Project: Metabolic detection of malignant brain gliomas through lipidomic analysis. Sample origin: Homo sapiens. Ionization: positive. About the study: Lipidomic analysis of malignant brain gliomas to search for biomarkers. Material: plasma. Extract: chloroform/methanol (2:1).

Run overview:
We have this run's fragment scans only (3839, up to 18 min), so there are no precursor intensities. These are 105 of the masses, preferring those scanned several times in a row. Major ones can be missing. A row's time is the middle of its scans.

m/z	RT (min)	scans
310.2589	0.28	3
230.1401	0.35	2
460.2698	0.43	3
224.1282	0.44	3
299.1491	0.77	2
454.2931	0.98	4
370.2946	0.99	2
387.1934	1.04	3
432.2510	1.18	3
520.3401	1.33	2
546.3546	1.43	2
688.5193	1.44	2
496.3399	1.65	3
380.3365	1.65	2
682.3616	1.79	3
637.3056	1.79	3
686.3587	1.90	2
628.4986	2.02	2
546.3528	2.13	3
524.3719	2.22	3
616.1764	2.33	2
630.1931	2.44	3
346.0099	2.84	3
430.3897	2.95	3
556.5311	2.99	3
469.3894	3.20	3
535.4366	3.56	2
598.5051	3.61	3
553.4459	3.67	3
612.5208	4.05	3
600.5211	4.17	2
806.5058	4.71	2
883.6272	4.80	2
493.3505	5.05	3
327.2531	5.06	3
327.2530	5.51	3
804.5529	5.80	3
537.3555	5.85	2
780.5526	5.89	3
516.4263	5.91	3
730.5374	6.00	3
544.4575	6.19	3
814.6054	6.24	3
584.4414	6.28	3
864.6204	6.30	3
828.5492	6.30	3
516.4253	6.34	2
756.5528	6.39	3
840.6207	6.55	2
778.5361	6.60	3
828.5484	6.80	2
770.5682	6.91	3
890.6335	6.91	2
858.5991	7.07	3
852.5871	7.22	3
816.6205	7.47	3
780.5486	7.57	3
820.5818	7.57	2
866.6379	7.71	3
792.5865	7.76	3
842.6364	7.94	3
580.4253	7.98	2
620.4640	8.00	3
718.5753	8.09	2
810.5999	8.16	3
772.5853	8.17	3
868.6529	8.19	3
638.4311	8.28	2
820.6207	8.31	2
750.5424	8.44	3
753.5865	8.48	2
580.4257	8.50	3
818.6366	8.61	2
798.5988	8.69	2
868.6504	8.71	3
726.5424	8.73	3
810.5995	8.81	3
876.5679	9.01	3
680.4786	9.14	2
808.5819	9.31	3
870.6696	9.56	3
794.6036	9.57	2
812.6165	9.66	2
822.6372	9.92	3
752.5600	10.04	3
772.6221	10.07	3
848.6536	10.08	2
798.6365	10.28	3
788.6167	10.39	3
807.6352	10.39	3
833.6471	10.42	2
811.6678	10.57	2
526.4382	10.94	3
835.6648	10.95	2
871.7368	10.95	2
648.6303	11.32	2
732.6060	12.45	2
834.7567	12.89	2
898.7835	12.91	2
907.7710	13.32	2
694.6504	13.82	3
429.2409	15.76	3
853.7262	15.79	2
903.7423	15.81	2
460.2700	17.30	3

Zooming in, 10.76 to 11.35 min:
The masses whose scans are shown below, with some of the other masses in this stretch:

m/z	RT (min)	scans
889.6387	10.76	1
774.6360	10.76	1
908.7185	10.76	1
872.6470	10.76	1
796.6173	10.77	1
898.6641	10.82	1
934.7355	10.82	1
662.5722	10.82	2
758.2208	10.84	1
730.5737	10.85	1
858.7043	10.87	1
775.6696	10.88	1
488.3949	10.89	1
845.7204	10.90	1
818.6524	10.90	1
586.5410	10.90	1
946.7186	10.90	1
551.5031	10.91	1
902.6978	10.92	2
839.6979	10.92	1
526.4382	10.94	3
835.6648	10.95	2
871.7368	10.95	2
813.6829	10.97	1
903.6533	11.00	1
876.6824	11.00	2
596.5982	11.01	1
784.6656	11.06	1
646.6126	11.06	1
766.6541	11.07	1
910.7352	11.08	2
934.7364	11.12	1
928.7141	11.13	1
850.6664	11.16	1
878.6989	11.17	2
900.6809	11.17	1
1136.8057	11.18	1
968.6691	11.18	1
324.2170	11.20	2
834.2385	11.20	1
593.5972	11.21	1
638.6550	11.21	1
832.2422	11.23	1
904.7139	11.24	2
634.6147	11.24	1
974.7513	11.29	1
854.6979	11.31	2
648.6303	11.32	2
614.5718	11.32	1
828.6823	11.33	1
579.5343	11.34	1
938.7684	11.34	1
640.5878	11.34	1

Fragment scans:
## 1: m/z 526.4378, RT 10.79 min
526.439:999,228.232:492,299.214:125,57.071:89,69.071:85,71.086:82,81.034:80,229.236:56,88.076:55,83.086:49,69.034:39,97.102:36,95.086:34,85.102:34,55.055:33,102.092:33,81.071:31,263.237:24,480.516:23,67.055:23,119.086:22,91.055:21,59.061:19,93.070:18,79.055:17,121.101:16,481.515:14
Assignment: Small ions: 97.102 C7H13+, 95.086 C7H11+, 88.076 C4H10NO+, 85.102 C6H13+, 83.086 C6H11+, 81.071 C6H9+, 71.086 C5H11+, 69.071 C5H9+, 57.071 C4H9+, 55.055 C4H7+. Candidate ion formulas, none certain: C31H61NO3P+ 0.11. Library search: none.

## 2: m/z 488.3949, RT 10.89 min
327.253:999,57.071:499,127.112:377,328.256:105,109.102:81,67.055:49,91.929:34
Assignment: Tentative composition C27H54NO6+.
Assigned peaks:
327.253 C19H35O4+ (C8H19NO2 lost)
127.112 C8H15O+
109.102 C8H13+
67.055 C5H7+
57.071 C4H9+

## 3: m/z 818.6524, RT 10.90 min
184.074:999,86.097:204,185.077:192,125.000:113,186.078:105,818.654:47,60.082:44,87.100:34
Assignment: Likely the lipid PC 38:1 (C46H90NO8P, [M+H]+). What was isolated is the M+2 isotope of that ion.

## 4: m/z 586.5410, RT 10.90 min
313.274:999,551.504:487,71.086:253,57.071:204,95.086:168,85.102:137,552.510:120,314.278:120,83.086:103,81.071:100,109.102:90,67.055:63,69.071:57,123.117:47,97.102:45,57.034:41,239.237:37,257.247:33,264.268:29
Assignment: DG 16:0_16:0, C35H68O5, [M+NH4]+; diacylglycerol by its class-specific fragments.
Assigned peaks:
551.504 C35H67O4+ (H2O + NH3 lost)
313.274 C19H37O3+
123.117 C9H15+
109.102 C8H13+
97.102 C7H13+
95.086 C7H11+
85.102 C6H13+
83.086 C6H11+
81.071 C6H9+
71.086 C5H11+
69.071 C5H9+
67.055 C5H7+
57.071 C4H9+
57.034 C3H5O+

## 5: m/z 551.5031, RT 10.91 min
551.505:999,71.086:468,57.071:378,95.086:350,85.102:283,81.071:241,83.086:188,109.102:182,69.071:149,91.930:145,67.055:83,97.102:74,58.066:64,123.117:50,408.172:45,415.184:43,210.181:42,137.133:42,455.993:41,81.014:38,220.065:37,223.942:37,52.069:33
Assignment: Comes out with scan 4, and together they fit one molecule, C35H68O5, as [M+NH4]+ there and [M+H-H2O]+ here. The ion is then C35H67O4+.
Assigned peaks:
551.505 precursor
137.133 C10H17+
123.117 C9H15+
109.102 C8H13+
97.102 C7H13+
95.086 C7H11+
85.102 C6H13+
83.086 C6H11+
81.071 C6H9+
71.086 C5H11+
69.071 C5H9+
67.055 C5H7+
57.071 C4H9+

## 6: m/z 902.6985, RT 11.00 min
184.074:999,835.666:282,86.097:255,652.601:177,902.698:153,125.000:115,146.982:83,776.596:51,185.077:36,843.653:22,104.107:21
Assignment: Ion C54H97NO7P+, likely [M+H]+ of C54H96NO7P; structure open.
Assigned peaks:
902.698 precursor
835.666 C50H92O7P+ (C4H5N lost)
776.596 C46H83NO6P+ (C8H14O lost)
184.074 C5H15NO4P+
125.000 C2H6O4P+
86.097 C5H12N+

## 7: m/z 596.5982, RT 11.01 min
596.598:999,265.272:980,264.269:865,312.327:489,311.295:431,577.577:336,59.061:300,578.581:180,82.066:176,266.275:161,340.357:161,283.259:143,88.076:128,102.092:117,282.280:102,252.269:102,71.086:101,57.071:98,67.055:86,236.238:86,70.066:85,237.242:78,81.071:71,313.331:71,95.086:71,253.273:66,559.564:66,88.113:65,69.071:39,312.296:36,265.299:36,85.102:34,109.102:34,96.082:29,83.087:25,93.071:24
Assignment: Tentative composition C38H78NO3+.
Assigned peaks:
596.598 precursor
340.357 C22H46NO+
312.327 C20H42NO+
311.295 C20H39O2+
282.280 C18H36NO+
264.269 C18H34N+
252.269 C17H34N+
236.238 C16H30N+
102.092 C5H12NO+
95.086 C7H11+
88.113 C5H14N+
88.076 C4H10NO+
82.066 C5H8N+
81.071 C6H9+
71.086 C5H11+
70.066 C4H8N+
69.071 C5H9+
67.055 C5H7+
57.071 C4H9+

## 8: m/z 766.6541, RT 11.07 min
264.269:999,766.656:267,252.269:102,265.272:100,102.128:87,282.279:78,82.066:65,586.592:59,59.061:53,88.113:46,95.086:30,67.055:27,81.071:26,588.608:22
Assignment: Likely the lipid HexCer 40:1;O2 (C46H89NO8, [M+H-H2O]+).
Assigned peaks:
766.656 precursor
586.592 C40H76NO+ (C6H12O6 lost)
282.279 C18H36NO+
264.269 C18H34N+
252.269 C17H34N+
102.128 C6H16N+
88.113 C5H14N+
82.066 C5H8N+

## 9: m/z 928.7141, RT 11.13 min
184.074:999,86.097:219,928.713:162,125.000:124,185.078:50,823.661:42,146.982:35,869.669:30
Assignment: Likely the lipid PC 48:6 (C56H100NO8P, [M+H-H2O]+).
Assigned peaks:
928.713 precursor
184.074 C5H15NO4P+
125.000 C2H6O4P+
86.097 C5H12N+

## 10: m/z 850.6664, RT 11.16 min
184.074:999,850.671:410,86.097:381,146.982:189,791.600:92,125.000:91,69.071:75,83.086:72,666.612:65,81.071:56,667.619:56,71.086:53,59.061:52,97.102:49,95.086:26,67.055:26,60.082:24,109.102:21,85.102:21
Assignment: Tentative composition C48H94NNaO7P+. Likely class: Glycerophospholipids.
Assigned peaks:
850.671 precursor
791.600 C45H85NaO7P+ (C3H9N lost)
146.982 C2H5NaO4P+
97.102 C7H13+
86.097 C5H12N+
83.086 C6H11+
81.071 C6H9+
71.086 C5H11+
69.071 C5H9+

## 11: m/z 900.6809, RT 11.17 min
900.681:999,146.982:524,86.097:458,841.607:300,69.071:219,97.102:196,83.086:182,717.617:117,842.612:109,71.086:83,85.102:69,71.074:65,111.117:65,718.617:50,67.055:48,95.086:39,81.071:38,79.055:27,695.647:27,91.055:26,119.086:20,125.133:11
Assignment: The ion is C54H95NO7P+. This scan alone may not settle the call.
Assigned peaks:
900.681 precursor
111.117 C8H15+
97.102 C7H13+
95.086 C7H11+
91.055 C7H7+
86.097 C5H12N+
85.102 C6H13+
83.086 C6H11+
81.071 C6H9+
79.055 C6H7+
71.086 C5H11+
69.071 C5H9+
67.055 C5H7+

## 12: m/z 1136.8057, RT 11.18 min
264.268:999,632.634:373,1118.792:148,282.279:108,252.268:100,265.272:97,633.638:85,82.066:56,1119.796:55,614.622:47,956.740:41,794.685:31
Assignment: Ion C60H114NO18+, likely [M+H]+ of C60H113NO18; structure open.
Possible structures for C60H113NO18 [M+H]+ (probability):
CCCCCCCCCCCCCC=CC(O)C(COC1OC(CO)C(OC2OC(CO)C(OC3OC(CO)C(O)C(O)C3O)C(O)C2O)C(O)C1O)NC(=O)CCCCCCCCCCCCCCCCCCCCCCC: 22%
CCCCCCCCCCCCCC=CC(O)C(COC1OC(CO)C(O)C(OC2OC(CO)C(O)C(O)C2O)C1OC1OC(CO)C(O)C(O)C1O)NC(=O)CCCCCCCCCCCCCCCCCCCCCCC: 11%
CCCCCCCCCCCCCC=CC(O)C(COC1OC(COC2OC(CO)C(OC3OC(CO)C(O)C(O)C3O)C(O)C2O)C(O)C(O)C1O)NC(=O)CCCCCCCCCCCCCCCCCCCCCCC: 9%
iGb3Cer d18:1/24:0, CCCCCCCCCCCCCC=CC(O)C(COC1OC(CO)C(OC2OC(CO)C(O)C(OC3OC(CO)C(O)C(O)C3O)C2O)C(O)C1O)NC(=O)CCCCCCCCCCCCCCCCCCCCCCC: 8%
none of these: 50%
Assigned peaks:
1118.792 C60H112NO17+ (H2O lost)
956.740 C54H102NO12+ (C6H12O6 lost)
632.634 C42H82NO2+
282.279 C18H36NO+
264.268 C18H34N+
252.268 C17H34N+
82.066 C5H8N+

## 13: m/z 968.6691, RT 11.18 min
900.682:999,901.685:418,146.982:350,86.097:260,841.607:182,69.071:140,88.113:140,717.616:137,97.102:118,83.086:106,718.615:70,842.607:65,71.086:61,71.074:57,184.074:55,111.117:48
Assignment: Tentative composition C55H96NNaO9P+. Another ion of the same compound would help confirm this.
Assigned peaks:
146.982 C2H5NaO4P+
111.117 C8H15+
97.102 C7H13+
88.113 C5H14N+
86.097 C5H12N+
83.086 C6H11+
71.086 C5H11+
69.071 C5H9+

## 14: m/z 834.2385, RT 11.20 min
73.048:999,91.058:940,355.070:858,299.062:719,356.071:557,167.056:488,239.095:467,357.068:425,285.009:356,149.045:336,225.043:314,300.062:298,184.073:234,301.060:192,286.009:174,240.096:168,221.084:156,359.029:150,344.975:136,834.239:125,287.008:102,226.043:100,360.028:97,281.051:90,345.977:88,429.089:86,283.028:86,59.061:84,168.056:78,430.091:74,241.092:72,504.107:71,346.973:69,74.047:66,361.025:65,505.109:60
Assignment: Reads as siloxane background ion.

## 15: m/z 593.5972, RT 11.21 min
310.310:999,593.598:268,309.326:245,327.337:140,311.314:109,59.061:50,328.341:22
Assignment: [M+H]+ of C38H76N2O2; probably CCCCCCCCCCCCCCCCCC(=O)NCCNC(=O)CCCCCCCCCCCCCCCCC or a near isomer. Likely class: Fatty Acyls.
Assigned peaks:
593.598 precursor
327.337 C20H43N2O+
310.310 C20H40NO+
309.326 C20H41N2+
59.061 C2H7N2+

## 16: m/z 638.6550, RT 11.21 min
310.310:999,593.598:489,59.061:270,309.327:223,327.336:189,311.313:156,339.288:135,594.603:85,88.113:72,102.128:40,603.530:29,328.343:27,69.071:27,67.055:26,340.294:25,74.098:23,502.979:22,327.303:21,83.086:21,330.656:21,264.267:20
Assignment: Neutral losses: C2H7N to 593.598. Small ions: 88.113 C5H14N+, 59.061 C2H7N2+. Formula: undetermined. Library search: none.

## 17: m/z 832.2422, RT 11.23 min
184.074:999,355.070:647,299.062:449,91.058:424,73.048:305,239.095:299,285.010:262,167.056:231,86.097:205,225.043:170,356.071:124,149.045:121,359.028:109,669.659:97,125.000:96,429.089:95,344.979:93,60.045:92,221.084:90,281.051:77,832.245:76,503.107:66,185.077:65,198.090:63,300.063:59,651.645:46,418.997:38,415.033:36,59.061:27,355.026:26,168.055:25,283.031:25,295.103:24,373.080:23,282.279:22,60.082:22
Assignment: Reads as siloxane background ion.

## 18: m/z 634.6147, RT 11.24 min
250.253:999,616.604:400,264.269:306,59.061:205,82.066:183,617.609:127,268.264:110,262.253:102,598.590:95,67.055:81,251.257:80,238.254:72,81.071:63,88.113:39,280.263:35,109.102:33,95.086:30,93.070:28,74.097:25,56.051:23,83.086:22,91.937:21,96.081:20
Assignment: Ion C41H80NO3+, likely [M+H]+ of C41H79NO3; structure open.
Assigned peaks:
616.604 C41H78NO2+ (H2O lost)
598.590 C41H76NO+ (2 H2O lost)
268.264 C17H34NO+
264.269 C18H34N+
262.253 C18H32N+
250.253 C17H32N+
238.254 C16H32N+
82.066 C5H8N+
81.071 C6H9+
67.055 C5H7+

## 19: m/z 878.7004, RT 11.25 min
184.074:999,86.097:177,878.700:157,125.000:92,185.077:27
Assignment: ether phosphatidylcholine; PC O-44:5; C52H96NO7P; [M+H]+.
Assigned peaks:
878.700 precursor
184.074 C5H15NO4P+
125.000 C2H6O4P+
86.097 C5H12N+

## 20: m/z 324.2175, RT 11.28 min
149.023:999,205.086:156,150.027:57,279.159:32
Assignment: [M+NH4]+ of C18H26O4; a weak lead is 2-O-(3-methylbutyl) 1-O-pentyl benzene-1,2-dicarboxylate, CCCCCOC(=O)c1ccccc1C(=O)OCCC(C)C or something close to it.
Assigned peaks:
149.023 C8H5O3+

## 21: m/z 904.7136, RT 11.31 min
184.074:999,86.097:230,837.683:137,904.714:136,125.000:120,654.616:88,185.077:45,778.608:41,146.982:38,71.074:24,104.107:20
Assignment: Ion C54H99NO7P+, likely [M+H]+ of C54H98NO7P; structure open.
Assigned peaks:
904.714 precursor
837.683 C50H94O7P+ (C4H5N lost)
184.074 C5H15NO4P+
125.000 C2H6O4P+
86.097 C5H12N+

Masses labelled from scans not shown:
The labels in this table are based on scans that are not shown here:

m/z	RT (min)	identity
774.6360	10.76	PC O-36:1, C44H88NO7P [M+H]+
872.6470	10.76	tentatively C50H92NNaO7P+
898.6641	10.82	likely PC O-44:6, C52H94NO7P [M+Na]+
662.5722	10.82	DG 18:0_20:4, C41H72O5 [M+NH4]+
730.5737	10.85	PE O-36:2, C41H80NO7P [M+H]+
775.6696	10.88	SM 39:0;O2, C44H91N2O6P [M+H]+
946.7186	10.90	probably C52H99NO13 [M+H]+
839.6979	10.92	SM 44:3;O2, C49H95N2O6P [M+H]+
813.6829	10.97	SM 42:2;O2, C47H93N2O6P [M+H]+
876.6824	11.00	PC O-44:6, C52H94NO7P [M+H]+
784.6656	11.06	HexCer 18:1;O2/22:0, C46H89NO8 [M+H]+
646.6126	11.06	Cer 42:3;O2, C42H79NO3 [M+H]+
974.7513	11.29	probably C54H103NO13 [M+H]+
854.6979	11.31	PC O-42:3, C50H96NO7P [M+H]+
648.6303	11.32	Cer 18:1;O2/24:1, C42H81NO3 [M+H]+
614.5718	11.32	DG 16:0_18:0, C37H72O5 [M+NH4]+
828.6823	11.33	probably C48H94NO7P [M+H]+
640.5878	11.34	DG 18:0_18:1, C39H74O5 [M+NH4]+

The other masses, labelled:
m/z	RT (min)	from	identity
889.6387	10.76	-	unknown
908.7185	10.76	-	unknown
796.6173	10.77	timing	probably [M+Na]+ of the molecule that gives 774.6360 (PC O-36:1)
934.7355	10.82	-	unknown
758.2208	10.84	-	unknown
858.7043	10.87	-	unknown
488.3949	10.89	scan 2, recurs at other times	tentatively C27H54NO6+ (perhaps background, or a peak's tail)
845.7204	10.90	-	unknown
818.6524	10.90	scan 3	perhaps an isotope peak of C46H91NO8P+
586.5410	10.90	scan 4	DG 16:0_16:0, C35H68O5 [M+NH4]+
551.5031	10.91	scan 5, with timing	probably [M+H-H2O]+ of the molecule that gives 586.5410 (DG 16:0_16:0)
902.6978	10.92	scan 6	probably C54H96NO7P [M+H]+
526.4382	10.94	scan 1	unknown
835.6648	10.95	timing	probably [M+Na]+ of the molecule that gives 813.6829 (SM 42:2;O2)
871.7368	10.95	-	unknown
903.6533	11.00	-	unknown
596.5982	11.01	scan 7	tentatively C38H78NO3+
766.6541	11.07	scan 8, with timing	probably [M+H-H2O]+ of the molecule that gives 784.6656 (HexCer 18:1;O2/22:0)
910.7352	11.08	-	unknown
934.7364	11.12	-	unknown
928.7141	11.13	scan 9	likely PC 48:6, C56H100NO8P [M+H-H2O]+
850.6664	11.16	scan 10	tentatively C48H94NNaO7P+
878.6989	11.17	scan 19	PC O-44:5, C52H96NO7P [M+H]+
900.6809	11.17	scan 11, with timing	probably C54H95NO7P+, though it may just be [M+Na]+ of the molecule that gives 878.6989 (PC O-44:5)
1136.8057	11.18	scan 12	probably C60H113NO18 [M+H]+
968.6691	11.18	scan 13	tentatively C55H96NNaO9P+
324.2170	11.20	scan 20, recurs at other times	tentatively 2-O-(3-methylbutyl) 1-O-pentyl benzene-1,2-dicarboxylate or an isomer, C18H26O4 [M+NH4]+, usually a lab contaminant (perhaps background, or a peak's tail)
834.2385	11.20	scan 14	probably a siloxane background ion
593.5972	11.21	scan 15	likely CCCCCCCCCCCCCCCCCC(=O)NCCNC(=O)CCCCCCCCCCCCCCCCC or an isomer, C38H76N2O2 [M+H]+, usually a lab contaminant
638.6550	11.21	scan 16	unknown
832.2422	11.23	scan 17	probably a siloxane background ion
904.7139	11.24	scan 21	probably C54H98NO7P [M+H]+
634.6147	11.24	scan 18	probably C41H79NO3 [M+H]+
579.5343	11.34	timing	probably [M+H-H2O]+ of the molecule that gives 614.5718 (DG 16:0_18:0)
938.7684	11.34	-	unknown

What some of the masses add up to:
- At 10.76 min, 2 masses probably come from one molecule, PC O-36:1 (C44H88NO7P): 774.6360 [M+H]+ and 796.6173 [M+Na]+.
- At 10.90 min, 2 masses probably come from one molecule, DG 16:0_16:0 (C35H68O5): 586.5410 [M+NH4]+ and 551.5031 [M+H-H2O]+.
- At 10.97 min, 2 masses probably come from one molecule, SM 42:2;O2 (C47H93N2O6P): 813.6829 [M+H]+ and 835.6648 [M+Na]+.
- At 11.06 min, 2 masses probably come from one molecule, HexCer 18:1;O2/22:0 (C46H89NO8): 784.6656 [M+H]+ and 766.6541 [M+H-H2O]+.
- At 11.32 min, 2 masses probably come from one molecule, DG 16:0_18:0 (C37H72O5): 614.5718 [M+NH4]+ and 579.5343 [M+H-H2O]+.